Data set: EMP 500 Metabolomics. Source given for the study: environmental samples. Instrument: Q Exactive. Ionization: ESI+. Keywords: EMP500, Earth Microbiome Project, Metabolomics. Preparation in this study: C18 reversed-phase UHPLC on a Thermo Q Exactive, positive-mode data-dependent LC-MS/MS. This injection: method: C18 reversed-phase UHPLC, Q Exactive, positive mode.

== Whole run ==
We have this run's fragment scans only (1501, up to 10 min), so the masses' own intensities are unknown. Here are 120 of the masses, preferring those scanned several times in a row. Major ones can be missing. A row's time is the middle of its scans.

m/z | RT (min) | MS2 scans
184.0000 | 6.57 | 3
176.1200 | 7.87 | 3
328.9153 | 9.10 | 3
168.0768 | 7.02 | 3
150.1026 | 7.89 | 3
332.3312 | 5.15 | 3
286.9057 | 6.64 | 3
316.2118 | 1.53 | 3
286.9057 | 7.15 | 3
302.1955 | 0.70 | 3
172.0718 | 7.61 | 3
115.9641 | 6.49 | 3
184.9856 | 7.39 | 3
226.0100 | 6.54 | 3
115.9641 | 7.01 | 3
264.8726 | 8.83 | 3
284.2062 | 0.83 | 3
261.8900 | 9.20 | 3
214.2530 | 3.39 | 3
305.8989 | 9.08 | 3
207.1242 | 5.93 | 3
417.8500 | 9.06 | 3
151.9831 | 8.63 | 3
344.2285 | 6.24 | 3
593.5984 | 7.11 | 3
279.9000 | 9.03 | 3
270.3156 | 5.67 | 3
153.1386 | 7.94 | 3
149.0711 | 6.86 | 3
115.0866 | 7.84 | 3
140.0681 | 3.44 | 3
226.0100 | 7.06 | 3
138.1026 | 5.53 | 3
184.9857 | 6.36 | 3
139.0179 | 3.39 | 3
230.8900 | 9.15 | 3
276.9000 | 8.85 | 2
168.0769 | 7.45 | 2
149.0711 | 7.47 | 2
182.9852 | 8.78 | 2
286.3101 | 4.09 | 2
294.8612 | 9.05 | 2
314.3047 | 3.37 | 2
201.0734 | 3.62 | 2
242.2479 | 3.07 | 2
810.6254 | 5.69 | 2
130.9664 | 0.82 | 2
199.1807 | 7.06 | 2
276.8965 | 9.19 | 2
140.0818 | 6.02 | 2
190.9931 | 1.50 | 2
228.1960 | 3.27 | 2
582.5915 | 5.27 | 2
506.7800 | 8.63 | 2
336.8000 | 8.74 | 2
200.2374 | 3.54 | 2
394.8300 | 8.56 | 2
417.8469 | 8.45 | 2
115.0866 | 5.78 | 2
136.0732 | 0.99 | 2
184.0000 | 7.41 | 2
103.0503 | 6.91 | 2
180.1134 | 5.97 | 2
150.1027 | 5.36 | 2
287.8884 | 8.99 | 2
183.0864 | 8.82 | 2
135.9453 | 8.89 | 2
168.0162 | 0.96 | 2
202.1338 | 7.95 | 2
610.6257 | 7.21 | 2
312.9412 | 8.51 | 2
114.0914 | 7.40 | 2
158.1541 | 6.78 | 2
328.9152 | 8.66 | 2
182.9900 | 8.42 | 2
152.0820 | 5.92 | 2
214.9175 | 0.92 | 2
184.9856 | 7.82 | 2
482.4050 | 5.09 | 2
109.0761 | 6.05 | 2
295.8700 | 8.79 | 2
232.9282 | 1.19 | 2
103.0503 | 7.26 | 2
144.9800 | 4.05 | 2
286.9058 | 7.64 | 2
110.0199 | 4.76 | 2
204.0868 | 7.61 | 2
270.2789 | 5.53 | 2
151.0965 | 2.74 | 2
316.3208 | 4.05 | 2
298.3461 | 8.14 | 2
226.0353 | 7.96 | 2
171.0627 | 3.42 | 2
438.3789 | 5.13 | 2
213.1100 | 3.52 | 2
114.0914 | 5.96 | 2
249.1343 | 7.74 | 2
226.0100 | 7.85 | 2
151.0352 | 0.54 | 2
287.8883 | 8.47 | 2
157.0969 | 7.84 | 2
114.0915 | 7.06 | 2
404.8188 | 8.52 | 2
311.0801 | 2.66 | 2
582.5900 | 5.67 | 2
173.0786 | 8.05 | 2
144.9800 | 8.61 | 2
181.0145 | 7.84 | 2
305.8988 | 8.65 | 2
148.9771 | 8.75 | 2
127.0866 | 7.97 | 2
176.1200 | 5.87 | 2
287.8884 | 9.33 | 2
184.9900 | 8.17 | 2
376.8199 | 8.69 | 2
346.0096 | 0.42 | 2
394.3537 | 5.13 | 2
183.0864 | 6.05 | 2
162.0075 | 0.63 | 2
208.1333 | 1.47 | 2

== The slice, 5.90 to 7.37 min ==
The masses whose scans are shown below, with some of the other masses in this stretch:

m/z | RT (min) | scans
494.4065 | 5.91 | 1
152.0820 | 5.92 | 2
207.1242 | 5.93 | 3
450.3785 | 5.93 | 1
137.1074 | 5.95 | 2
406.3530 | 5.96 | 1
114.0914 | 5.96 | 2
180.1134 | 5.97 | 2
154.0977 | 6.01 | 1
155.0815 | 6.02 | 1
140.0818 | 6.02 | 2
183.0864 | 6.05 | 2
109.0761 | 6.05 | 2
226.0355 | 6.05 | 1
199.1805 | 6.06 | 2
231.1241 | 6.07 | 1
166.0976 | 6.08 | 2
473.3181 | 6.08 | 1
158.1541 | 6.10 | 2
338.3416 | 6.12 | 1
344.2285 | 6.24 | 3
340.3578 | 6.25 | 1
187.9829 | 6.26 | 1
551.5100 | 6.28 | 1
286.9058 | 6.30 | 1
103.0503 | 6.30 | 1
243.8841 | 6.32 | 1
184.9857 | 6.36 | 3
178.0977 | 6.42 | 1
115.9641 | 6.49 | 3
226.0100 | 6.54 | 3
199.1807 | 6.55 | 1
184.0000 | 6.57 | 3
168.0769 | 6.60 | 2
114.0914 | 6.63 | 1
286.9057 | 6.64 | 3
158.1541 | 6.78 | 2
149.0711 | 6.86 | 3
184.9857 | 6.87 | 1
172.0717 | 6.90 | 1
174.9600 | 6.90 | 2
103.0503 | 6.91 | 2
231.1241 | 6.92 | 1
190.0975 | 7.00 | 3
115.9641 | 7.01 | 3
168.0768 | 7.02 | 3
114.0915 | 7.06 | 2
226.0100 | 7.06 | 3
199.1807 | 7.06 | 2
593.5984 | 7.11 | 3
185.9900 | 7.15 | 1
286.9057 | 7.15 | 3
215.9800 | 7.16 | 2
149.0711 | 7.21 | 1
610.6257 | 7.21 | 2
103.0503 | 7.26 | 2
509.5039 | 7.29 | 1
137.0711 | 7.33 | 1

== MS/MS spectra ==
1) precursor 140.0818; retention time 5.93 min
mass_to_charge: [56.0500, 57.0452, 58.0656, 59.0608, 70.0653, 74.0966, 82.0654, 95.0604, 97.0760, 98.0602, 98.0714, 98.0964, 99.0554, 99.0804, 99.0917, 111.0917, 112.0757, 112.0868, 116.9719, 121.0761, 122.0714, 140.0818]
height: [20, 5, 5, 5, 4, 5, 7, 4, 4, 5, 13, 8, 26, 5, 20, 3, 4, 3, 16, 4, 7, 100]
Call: Composition C6H10N3O+; not identified further.
Annotated peaks: 140.0818: precursor; 122.0714: C6H8N3+ loss of H2O; 112.0868: C5H10N3+ loss of CO; 99.0554: C4H7N2O+ loss of C2H3N; 98.0714: C4H8N3+ loss of C2H2O; 98.0602: C5H8NO+ loss of CH2N2; 97.0760: C5H9N2+ loss of HNCO; 95.0604: C5H7N2+ loss of CH3NO; 82.0654: C5H8N+ loss of CH2N2O; 70.0653: C4H8N+ loss of C2H2N2O; 59.0608: C2H7N2+ loss of C4H3NO; 58.0656: C3H8N+ loss of C3H2N2O; 57.0452: C2H5N2+ loss of C4H5NO; 56.0500: C3H6N+ loss of C3H4N2O

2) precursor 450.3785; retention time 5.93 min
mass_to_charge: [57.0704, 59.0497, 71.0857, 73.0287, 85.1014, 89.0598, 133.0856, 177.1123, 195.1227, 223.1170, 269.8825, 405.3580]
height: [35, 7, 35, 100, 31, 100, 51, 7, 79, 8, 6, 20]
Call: C24H52NO6+; most likely C24H48O6 as [M+NH4]+. No structure assigned. Class: Carboxylic acids and derivatives.
Annotated peaks: 405.3580: C23H49O5+ loss of CH3NO; 223.1170: C9H19O6+; 195.1227: C8H19O5+; 85.1014: C6H13+; 73.0287: C3H5O2+; 71.0857: C5H11+; 59.0497: C3H7O+; 57.0704: C4H9+
Possible structures for C24H48O6 [M+NH4]+ (probability): CCCCCCCCCCCCCCCOCCOCCOCCOCCOC=O (in silico): 0.20; not listed: 0.80

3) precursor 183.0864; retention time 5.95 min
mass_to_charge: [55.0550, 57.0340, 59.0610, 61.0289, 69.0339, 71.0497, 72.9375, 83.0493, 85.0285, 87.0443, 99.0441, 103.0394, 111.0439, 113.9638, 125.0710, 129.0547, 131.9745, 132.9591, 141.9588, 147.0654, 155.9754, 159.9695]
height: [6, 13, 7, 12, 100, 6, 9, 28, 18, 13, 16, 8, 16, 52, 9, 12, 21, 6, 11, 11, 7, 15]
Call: C6H15O6+; most likely C6H14O6 as [M+H]+. No structure assigned.
Annotated peaks: 147.0654: C6H11O4+ loss of 2 H2O; 129.0547: C6H9O3+ loss of 3 H2O; 111.0439: C6H7O2+; 103.0394: C4H7O3+; 99.0441: C5H7O2+; 87.0443: C4H7O2+; 85.0285: C4H5O2+; 83.0493: C5H7O+; 71.0497: C4H7O+; 69.0339: C4H5O+; 61.0289: C2H5O2+; 57.0340: C3H5O+; 55.0550: C4H7+
Possible structures for C6H14O6 [M+H]+ (probability): Mannitol, OCC(O)C(O)C(O)C(O)CO: 0.47; not listed: 0.53

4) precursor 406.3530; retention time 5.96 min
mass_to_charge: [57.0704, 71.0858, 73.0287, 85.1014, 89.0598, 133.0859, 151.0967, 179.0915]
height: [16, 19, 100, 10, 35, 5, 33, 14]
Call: Composition C22H48NO5+; not identified further.
Annotated peaks: 179.0915: C7H15O5+; 151.0967: C6H15O4+; 85.1014: C6H13+; 73.0287: C3H5O2+; 71.0858: C5H11+; 57.0704: C4H9+

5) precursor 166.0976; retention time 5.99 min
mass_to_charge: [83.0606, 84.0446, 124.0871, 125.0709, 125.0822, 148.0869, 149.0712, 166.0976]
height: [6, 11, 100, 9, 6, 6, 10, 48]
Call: Composition C8H12N3O+; not identified further.
Annotated peaks: 166.0976: precursor; 149.0712: C8H9N2O+ loss of NH3; 148.0869: C8H10N3+ loss of H2O; 125.0709: C6H9N2O+ loss of C2H3N; 124.0871: C6H10N3+ loss of C2H2O; 84.0446: C4H6NO+ loss of C4H6N2; 83.0606: C4H7N2+ loss of C4H5NO

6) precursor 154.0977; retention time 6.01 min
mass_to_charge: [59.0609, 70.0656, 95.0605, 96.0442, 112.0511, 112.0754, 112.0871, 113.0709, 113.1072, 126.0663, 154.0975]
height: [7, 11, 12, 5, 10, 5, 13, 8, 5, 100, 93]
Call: Composition C7H12N3O+; not identified further.
Annotated peaks: 154.0975: precursor; 126.0663: C5H8N3O+ loss of C2H4; 113.0709: C5H9N2O+ loss of C2H3N; 112.0871: C5H10N3+ loss of C2H2O; 112.0754: C6H10NO+ loss of CH2N2; 112.0511: C4H6N3O+ loss of C3H6; 96.0442: C5H6NO+ loss of C2H6N2; 95.0605: C5H7N2+ loss of C2H5NO; 70.0656: C4H8N+ loss of C3H4N2O; 59.0609: C2H7N2+ loss of C5H5NO

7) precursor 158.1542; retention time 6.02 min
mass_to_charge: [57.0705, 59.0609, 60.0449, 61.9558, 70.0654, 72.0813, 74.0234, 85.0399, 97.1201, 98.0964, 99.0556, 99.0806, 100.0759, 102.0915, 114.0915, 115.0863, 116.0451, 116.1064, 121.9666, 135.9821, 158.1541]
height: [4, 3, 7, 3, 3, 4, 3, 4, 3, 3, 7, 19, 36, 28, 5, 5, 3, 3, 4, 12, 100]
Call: Composition C9H20NO+; not identified further.
Annotated peaks: 158.1541: precursor; 116.1064: C6H14NO+ loss of C3H6; 114.0915: C6H12NO+ loss of C3H8; 102.0915: C5H12NO+ loss of C4H8; 100.0759: C5H10NO+ loss of C4H10; 99.0806: C6H11O+ loss of C3H9N; 98.0964: C6H12N+ loss of C3H8O; 72.0813: C4H10N+ loss of C5H10O; 70.0654: C4H8N+ loss of C5H12O; 60.0449: C2H6NO+ loss of C7H14; 57.0705: C4H9+

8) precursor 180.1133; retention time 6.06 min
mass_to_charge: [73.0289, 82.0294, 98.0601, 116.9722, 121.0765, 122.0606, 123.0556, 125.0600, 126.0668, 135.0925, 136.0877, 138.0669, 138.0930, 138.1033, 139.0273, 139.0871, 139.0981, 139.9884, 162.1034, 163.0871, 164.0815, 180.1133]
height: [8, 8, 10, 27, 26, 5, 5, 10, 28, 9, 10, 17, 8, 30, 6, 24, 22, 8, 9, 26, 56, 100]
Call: Tentative composition C9H14N3O+.
Annotated peaks: 180.1133: precursor; 164.0815: C8H10N3O+ loss of CH4; 163.0871: C9H11N2O+ loss of NH3; 162.1034: C9H12N3+ loss of H2O; 139.0871: C7H11N2O+ loss of C2H3N; 138.1033: C7H12N3+ loss of C2H2O; 138.0669: C6H8N3O+ loss of C3H6; 136.0877: C7H10N3+ loss of C2H4O; 135.0925: C8H11N2+ loss of CH3NO; 126.0668: C5H8N3O+ loss of C4H6; 123.0556: C6H7N2O+ loss of C3H7N; 122.0606: C7H8NO+ loss of C2H6N2; 121.0765: C7H9N2+ loss of C2H5NO; 98.0601: C5H8NO+ loss of C4H6N2; 82.0294: C4H4NO+ loss of C5H10N2

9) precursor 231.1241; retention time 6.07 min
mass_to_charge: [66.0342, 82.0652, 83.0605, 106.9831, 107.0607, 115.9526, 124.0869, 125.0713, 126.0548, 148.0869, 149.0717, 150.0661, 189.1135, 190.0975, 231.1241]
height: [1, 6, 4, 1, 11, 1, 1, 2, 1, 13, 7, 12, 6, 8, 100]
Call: Composition C12H15N4O+; not identified further.
Annotated peaks: 231.1241: precursor; 190.0975: C10H12N3O+ loss of C2H3N; 189.1135: C10H13N4+ loss of C2H2O; 150.0661: C7H8N3O+ loss of C5H7N; 149.0717: C8H9N2O+ loss of C4H6N2; 148.0869: C8H10N3+ loss of C4H5NO; 125.0713: C6H9N2O+; 124.0869: C6H10N3+; 107.0607: C6H7N2+; 83.0605: C4H7N2+; 82.0652: C5H8N+; 66.0342: C4H4N+

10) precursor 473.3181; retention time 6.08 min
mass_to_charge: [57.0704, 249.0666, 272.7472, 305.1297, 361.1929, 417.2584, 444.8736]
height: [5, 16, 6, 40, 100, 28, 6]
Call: C29H46O3P+; most likely C29H45O3P as [M+H]+. No structure assigned. Class: Benzene and substituted derivatives.
Annotated peaks: 361.1929: C21H30O3P+; 305.1297: C17H22O3P+; 57.0704: C4H9+
Possible structures for C29H45O3P [M+H]+ (probability): CC(C)(C)c1ccc(OP(C)(=O)Oc2ccc(C(C)(C)C)cc2C(C)(C)C)c(C(C)(C)C)c1: 0.25; bis(2,4-ditert-butylphenyl) methyl phosphite, COP(Oc1ccc(C(C)(C)C)cc1C(C)(C)C)Oc1ccc(C(C)(C)C)cc1C(C)(C)C: 0.14; Cc1cc(C(C)(C)C)c(OP(O)Oc2ccc(C(C)(C)C)cc2C(C)(C)C)c(C(C)(C)C)c1: 0.11; not listed: 0.50

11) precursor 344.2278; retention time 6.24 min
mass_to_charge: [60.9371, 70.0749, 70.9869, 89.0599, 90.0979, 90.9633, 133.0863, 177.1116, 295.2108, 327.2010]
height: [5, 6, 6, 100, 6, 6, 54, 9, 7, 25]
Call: [M+NH4]+ of C14H30O8: heptaethylene glycol, OCCOCCOCCOCCOCCOCCOCCO. Class: Organooxygen compounds.
Annotated peaks: 327.2010: C14H31O8+ loss of NH3; 177.1116: C8H17O4+; 133.0863: C6H13O3+; 89.0599: C4H9O2+
Possible structures for C14H30O8 [M+NH4]+ (probability): heptaethylene glycol, OCCOCCOCCOCCOCCOCCOCCO: 0.94; not listed: 0.06

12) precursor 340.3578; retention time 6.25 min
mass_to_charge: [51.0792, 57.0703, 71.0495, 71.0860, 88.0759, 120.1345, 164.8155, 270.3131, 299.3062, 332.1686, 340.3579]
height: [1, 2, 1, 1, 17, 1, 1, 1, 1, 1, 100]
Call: C22H46NO+; most likely C22H45NO as [M+H]+. No structure assigned.
Annotated peaks: 340.3579: precursor; 88.0759: C4H10NO+; 71.0860: C5H11+; 71.0495: C4H7O+; 57.0703: C4H9+
Possible structures for C22H45NO [M+H]+ (probability): N-octadecylbutanamide, CCCCCCCCCCCCCCCCCCNC(=O)CCC: 0.47; 2-methyl-N-octadecylpropanamide, CCCCCCCCCCCCCCCCCCNC(=O)C(C)C: 0.04; not listed: 0.49

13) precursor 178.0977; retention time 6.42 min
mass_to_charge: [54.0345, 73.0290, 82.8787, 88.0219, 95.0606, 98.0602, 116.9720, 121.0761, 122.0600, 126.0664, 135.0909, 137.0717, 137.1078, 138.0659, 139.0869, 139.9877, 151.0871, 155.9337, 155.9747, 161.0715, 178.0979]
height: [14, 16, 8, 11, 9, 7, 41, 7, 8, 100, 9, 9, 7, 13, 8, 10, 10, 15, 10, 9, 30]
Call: Composition C9H12N3O+; not identified further.
Annotated peaks: 178.0979: precursor; 161.0715: C9H9N2O+ loss of NH3; 151.0871: C8H11N2O+ loss of HCN; 139.0869: C7H11N2O+ loss of C2HN; 138.0659: C6H8N3O+ loss of C3H4; 137.0717: C7H9N2O+ loss of C2H3N; 135.0909: C8H11N2+ loss of HNCO; 126.0664: C5H8N3O+ loss of C4H4; 122.0600: C7H8NO+ loss of C2H4N2; 121.0761: C7H9N2+ loss of C2H3NO; 98.0602: C5H8NO+ loss of C4H4N2; 95.0606: C5H7N2+ loss of C4H5NO; 54.0345: C3H4N+

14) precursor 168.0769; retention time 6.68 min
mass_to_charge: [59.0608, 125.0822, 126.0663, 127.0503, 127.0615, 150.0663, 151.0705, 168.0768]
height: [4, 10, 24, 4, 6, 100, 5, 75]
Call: C7H10N3O2+; most likely C7H9N3O2 as [M+H]+. No structure assigned.
Annotated peaks: 168.0768: precursor; 150.0663: C7H8N3O+ loss of H2O; 127.0503: C5H7N2O2+ loss of C2H3N; 126.0663: C5H8N3O+ loss of C2H2O; 59.0608: C2H7N2+
Possible structures for C7H9N3O2 [M+H]+ (probability): N-(6-methoxypyrimidin-4-yl)acetamide, COc1cc(NC(C)=O)ncn1: 0.06; CC(=O)c1c(N)nc(C)[nH]c1=O (in silico): 0.04; N-(2-methyl-6-oxo-1H-pyrimidin-4-yl)acetamide, CC(=O)Nc1cc(=O)[nH]c(C)n1 (in silico): 0.03; not listed: 0.87

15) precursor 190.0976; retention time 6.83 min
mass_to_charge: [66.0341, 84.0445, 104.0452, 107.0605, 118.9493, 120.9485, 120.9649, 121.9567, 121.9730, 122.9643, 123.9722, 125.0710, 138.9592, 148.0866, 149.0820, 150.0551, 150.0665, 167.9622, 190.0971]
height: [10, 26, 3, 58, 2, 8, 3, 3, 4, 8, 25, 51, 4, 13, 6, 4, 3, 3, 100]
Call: C10H12N3O+; most likely C10H11N3O as [M+H]+. No structure assigned.
Annotated peaks: 190.0971: precursor; 150.0665: C7H8N3O+ loss of C3H4; 148.0866: C8H10N3+ loss of C2H2O; 125.0710: C6H9N2O+ loss of C4H3N; 107.0605: C6H7N2+ loss of C4H5NO; 84.0445: C4H6NO+; 66.0341: C4H4N+
Possible structures for C10H11N3O [M+H]+ (probability): Cc1cc(C)n2c(=O)cc(C)nc2n1 (in silico): 0.20; not listed: 0.80

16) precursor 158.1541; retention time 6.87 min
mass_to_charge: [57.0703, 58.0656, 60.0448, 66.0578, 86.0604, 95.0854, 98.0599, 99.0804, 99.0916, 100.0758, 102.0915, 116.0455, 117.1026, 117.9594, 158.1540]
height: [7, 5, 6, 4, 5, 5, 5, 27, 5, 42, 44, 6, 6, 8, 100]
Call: C9H20NO+; most likely C9H19NO as [M+H]+. No structure assigned.
Annotated peaks: 158.1540: precursor; 102.0915: C5H12NO+ loss of C4H8; 100.0758: C5H10NO+ loss of C4H10; 99.0804: C6H11O+ loss of C3H9N; 95.0854: C7H11+; 86.0604: C4H8NO+ loss of C5H12; 60.0448: C2H6NO+ loss of C7H14; 58.0656: C3H8N+; 57.0703: C4H9+
Possible structures for C9H19NO [M+H]+ (probability): N,N-dibutylformamide, CCCCN(C=O)CCCC: 0.08; N-heptylacetamide, CCCCCCCNC(C)=O: 0.05; 3-methyl-N-propylpentanamide, CCCNC(=O)CC(C)CC: 0.05; not listed: 0.82

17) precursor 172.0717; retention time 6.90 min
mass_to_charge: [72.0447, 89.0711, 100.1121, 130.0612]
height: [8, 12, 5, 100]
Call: C6H10N3O3+; most likely C6H9N3O3 as [M+H]+. No structure assigned.
Annotated peaks: 130.0612: C4H8N3O2+ loss of C2H2O; 89.0711: C3H9N2O+ loss of C3HNO2; 72.0447: C3H6NO+
Possible structures for C6H9N3O3 [M+H]+ (probability): 1-[2-(nitromethylidene)imidazolidin-1-yl]ethanone, CC(=O)N1CCNC1=C[N+](=O)[O-]: 0.11; not listed: 0.89

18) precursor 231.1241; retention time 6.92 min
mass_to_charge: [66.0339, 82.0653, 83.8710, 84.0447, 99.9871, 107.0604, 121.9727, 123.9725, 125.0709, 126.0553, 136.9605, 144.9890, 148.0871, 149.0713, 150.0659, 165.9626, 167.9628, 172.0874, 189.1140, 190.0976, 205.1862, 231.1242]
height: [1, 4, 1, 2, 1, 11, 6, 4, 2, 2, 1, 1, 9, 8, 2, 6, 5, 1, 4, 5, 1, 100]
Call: Composition C12H15N4O+; not identified further.
Annotated peaks: 231.1242: precursor; 190.0976: C10H12N3O+ loss of C2H3N; 189.1140: C10H13N4+ loss of C2H2O; 172.0874: C10H10N3+ loss of C2H5NO; 150.0659: C7H8N3O+ loss of C5H7N; 149.0713: C8H9N2O+ loss of C4H6N2; 148.0871: C8H10N3+ loss of C4H5NO; 125.0709: C6H9N2O+; 107.0604: C6H7N2+; 84.0447: C4H6NO+; 82.0653: C5H8N+; 66.0339: C4H4N+

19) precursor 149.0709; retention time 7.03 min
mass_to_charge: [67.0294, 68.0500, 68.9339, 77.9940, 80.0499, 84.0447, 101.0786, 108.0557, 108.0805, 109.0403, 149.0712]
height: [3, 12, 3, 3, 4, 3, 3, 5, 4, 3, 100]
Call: Composition C8H9N2O+; not identified further.
Annotated peaks: 149.0712: precursor; 109.0403: C5H5N2O+ loss of C3H4; 84.0447: C4H6NO+ loss of C4H3N; 80.0499: C5H6N+ loss of C3H3NO; 68.0500: C4H6N+ loss of C4H3NO; 67.0294: C3H3N2+ loss of C5H6O

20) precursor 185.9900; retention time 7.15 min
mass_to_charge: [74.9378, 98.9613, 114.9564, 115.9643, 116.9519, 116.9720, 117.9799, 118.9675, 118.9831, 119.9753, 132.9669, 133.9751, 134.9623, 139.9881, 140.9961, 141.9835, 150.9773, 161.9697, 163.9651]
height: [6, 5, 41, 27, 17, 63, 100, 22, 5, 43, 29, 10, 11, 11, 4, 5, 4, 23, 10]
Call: Reads as inorganic or metal-containing ion.

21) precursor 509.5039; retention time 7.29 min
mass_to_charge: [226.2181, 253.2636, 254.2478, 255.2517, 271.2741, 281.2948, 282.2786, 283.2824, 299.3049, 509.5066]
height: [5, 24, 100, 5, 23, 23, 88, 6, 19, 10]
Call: C32H65N2O2+; most likely C32H64N2O2 as [M+H]+. No structure assigned. Class: Fatty Acyls.
Annotated peaks: 509.5066: precursor; 299.3049: C18H39N2O+; 282.2786: C18H36NO+; 281.2948: C18H37N2+; 271.2741: C16H35N2O+; 254.2478: C16H32NO+; 253.2636: C16H33N2+
Possible structures for C32H64N2O2 [M+H]+ (probability): N-[2-(tetradecanoylamino)ethyl]hexadecanamide, CCCCCCCCCCCCCCCC(=O)NCCNC(=O)CCCCCCCCCCCCC: 0.50; not listed: 0.50

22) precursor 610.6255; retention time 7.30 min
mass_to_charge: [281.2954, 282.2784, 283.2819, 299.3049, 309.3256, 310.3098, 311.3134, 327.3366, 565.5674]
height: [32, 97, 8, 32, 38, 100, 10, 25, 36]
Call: Composition C38H80N3O2+; not identified further. This ion alone may not settle the call.
Annotated peaks: 565.5674: C36H73N2O2+ loss of C2H7N; 327.3366: C20H43N2O+; 310.3098: C20H40NO+; 309.3256: C20H41N2+; 299.3049: C18H39N2O+; 282.2784: C18H36NO+; 281.2954: C18H37N2+

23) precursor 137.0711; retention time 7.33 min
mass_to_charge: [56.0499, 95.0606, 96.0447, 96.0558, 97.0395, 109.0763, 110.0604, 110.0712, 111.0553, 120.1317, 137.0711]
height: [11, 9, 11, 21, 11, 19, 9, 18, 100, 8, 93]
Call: Composition C7H9N2O+; not identified further.
Annotated peaks: 137.0711: precursor; 111.0553: C5H7N2O+ loss of C2H2; 110.0604: C6H8NO+ loss of HCN; 109.0763: C6H9N2+ loss of CO; 97.0395: C4H5N2O+ loss of C3H4; 96.0447: C5H6NO+ loss of C2H3N; 95.0606: C5H7N2+ loss of C2H2O; 56.0499: C3H6N+ loss of C4H3NO

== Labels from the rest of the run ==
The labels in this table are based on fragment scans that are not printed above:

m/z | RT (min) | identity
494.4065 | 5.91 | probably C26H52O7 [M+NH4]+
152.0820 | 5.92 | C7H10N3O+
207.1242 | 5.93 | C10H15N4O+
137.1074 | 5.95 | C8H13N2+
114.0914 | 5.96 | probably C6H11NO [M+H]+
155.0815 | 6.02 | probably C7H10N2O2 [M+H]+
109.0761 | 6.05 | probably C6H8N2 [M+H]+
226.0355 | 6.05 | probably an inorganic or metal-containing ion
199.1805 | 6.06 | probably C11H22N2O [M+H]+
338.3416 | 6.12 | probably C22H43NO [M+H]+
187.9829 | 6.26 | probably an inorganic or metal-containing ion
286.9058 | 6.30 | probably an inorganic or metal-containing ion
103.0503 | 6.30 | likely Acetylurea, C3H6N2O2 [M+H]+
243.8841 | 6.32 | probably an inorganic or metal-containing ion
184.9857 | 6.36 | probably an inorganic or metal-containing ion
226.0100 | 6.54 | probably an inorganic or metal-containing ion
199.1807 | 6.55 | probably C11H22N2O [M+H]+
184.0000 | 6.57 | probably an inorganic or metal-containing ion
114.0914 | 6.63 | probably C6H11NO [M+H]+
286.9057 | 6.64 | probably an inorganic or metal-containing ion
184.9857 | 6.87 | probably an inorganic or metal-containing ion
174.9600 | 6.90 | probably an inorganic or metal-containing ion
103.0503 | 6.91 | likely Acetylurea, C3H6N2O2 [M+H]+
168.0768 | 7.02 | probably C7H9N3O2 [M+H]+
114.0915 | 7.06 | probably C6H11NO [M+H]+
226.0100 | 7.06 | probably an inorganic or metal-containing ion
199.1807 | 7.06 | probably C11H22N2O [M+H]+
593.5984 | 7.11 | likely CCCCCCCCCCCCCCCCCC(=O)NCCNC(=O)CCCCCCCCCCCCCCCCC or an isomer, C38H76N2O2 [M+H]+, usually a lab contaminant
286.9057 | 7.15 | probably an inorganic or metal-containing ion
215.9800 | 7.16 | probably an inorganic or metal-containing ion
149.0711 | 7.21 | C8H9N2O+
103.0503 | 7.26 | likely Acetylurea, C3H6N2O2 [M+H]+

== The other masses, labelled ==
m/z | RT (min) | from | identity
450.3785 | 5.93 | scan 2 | probably C24H48O6 [M+NH4]+
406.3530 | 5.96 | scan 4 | C22H48NO5+
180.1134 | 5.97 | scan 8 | tentatively C9H14N3O+
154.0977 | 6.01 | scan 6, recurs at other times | C7H12N3O+ (perhaps background, or a peak's tail)
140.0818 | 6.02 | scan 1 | C6H10N3O+
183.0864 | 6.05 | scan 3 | probably C6H14O6 [M+H]+
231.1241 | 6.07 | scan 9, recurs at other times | C12H15N4O+ (perhaps background, or a peak's tail)
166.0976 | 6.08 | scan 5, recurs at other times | C8H12N3O+ (perhaps background, or a peak's tail)
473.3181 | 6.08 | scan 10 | probably C29H45O3P [M+H]+
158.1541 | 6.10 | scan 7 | C9H20NO+
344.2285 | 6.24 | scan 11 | heptaethylene glycol, C14H30O8 [M+NH4]+, usually a lab contaminant
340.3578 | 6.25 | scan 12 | probably C22H45NO [M+H]+
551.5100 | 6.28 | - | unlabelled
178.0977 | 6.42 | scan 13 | C9H12N3O+
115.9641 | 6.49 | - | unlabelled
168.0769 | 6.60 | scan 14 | probably C7H9N3O2 [M+H]+
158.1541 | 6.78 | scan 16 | probably C9H19NO [M+H]+
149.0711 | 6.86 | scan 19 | C8H9N2O+
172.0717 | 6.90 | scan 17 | probably C6H9N3O3 [M+H]+
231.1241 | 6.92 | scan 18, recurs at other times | C12H15N4O+ (perhaps background, or a peak's tail)
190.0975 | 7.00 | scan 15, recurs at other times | probably C10H11N3O [M+H]+ (perhaps background, or a peak's tail)
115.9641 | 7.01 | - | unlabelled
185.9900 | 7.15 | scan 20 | probably an inorganic or metal-containing ion
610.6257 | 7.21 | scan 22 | probably C38H80N3O2+
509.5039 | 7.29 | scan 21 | probably C32H64N2O2 [M+H]+
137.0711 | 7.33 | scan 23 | C7H9N2O+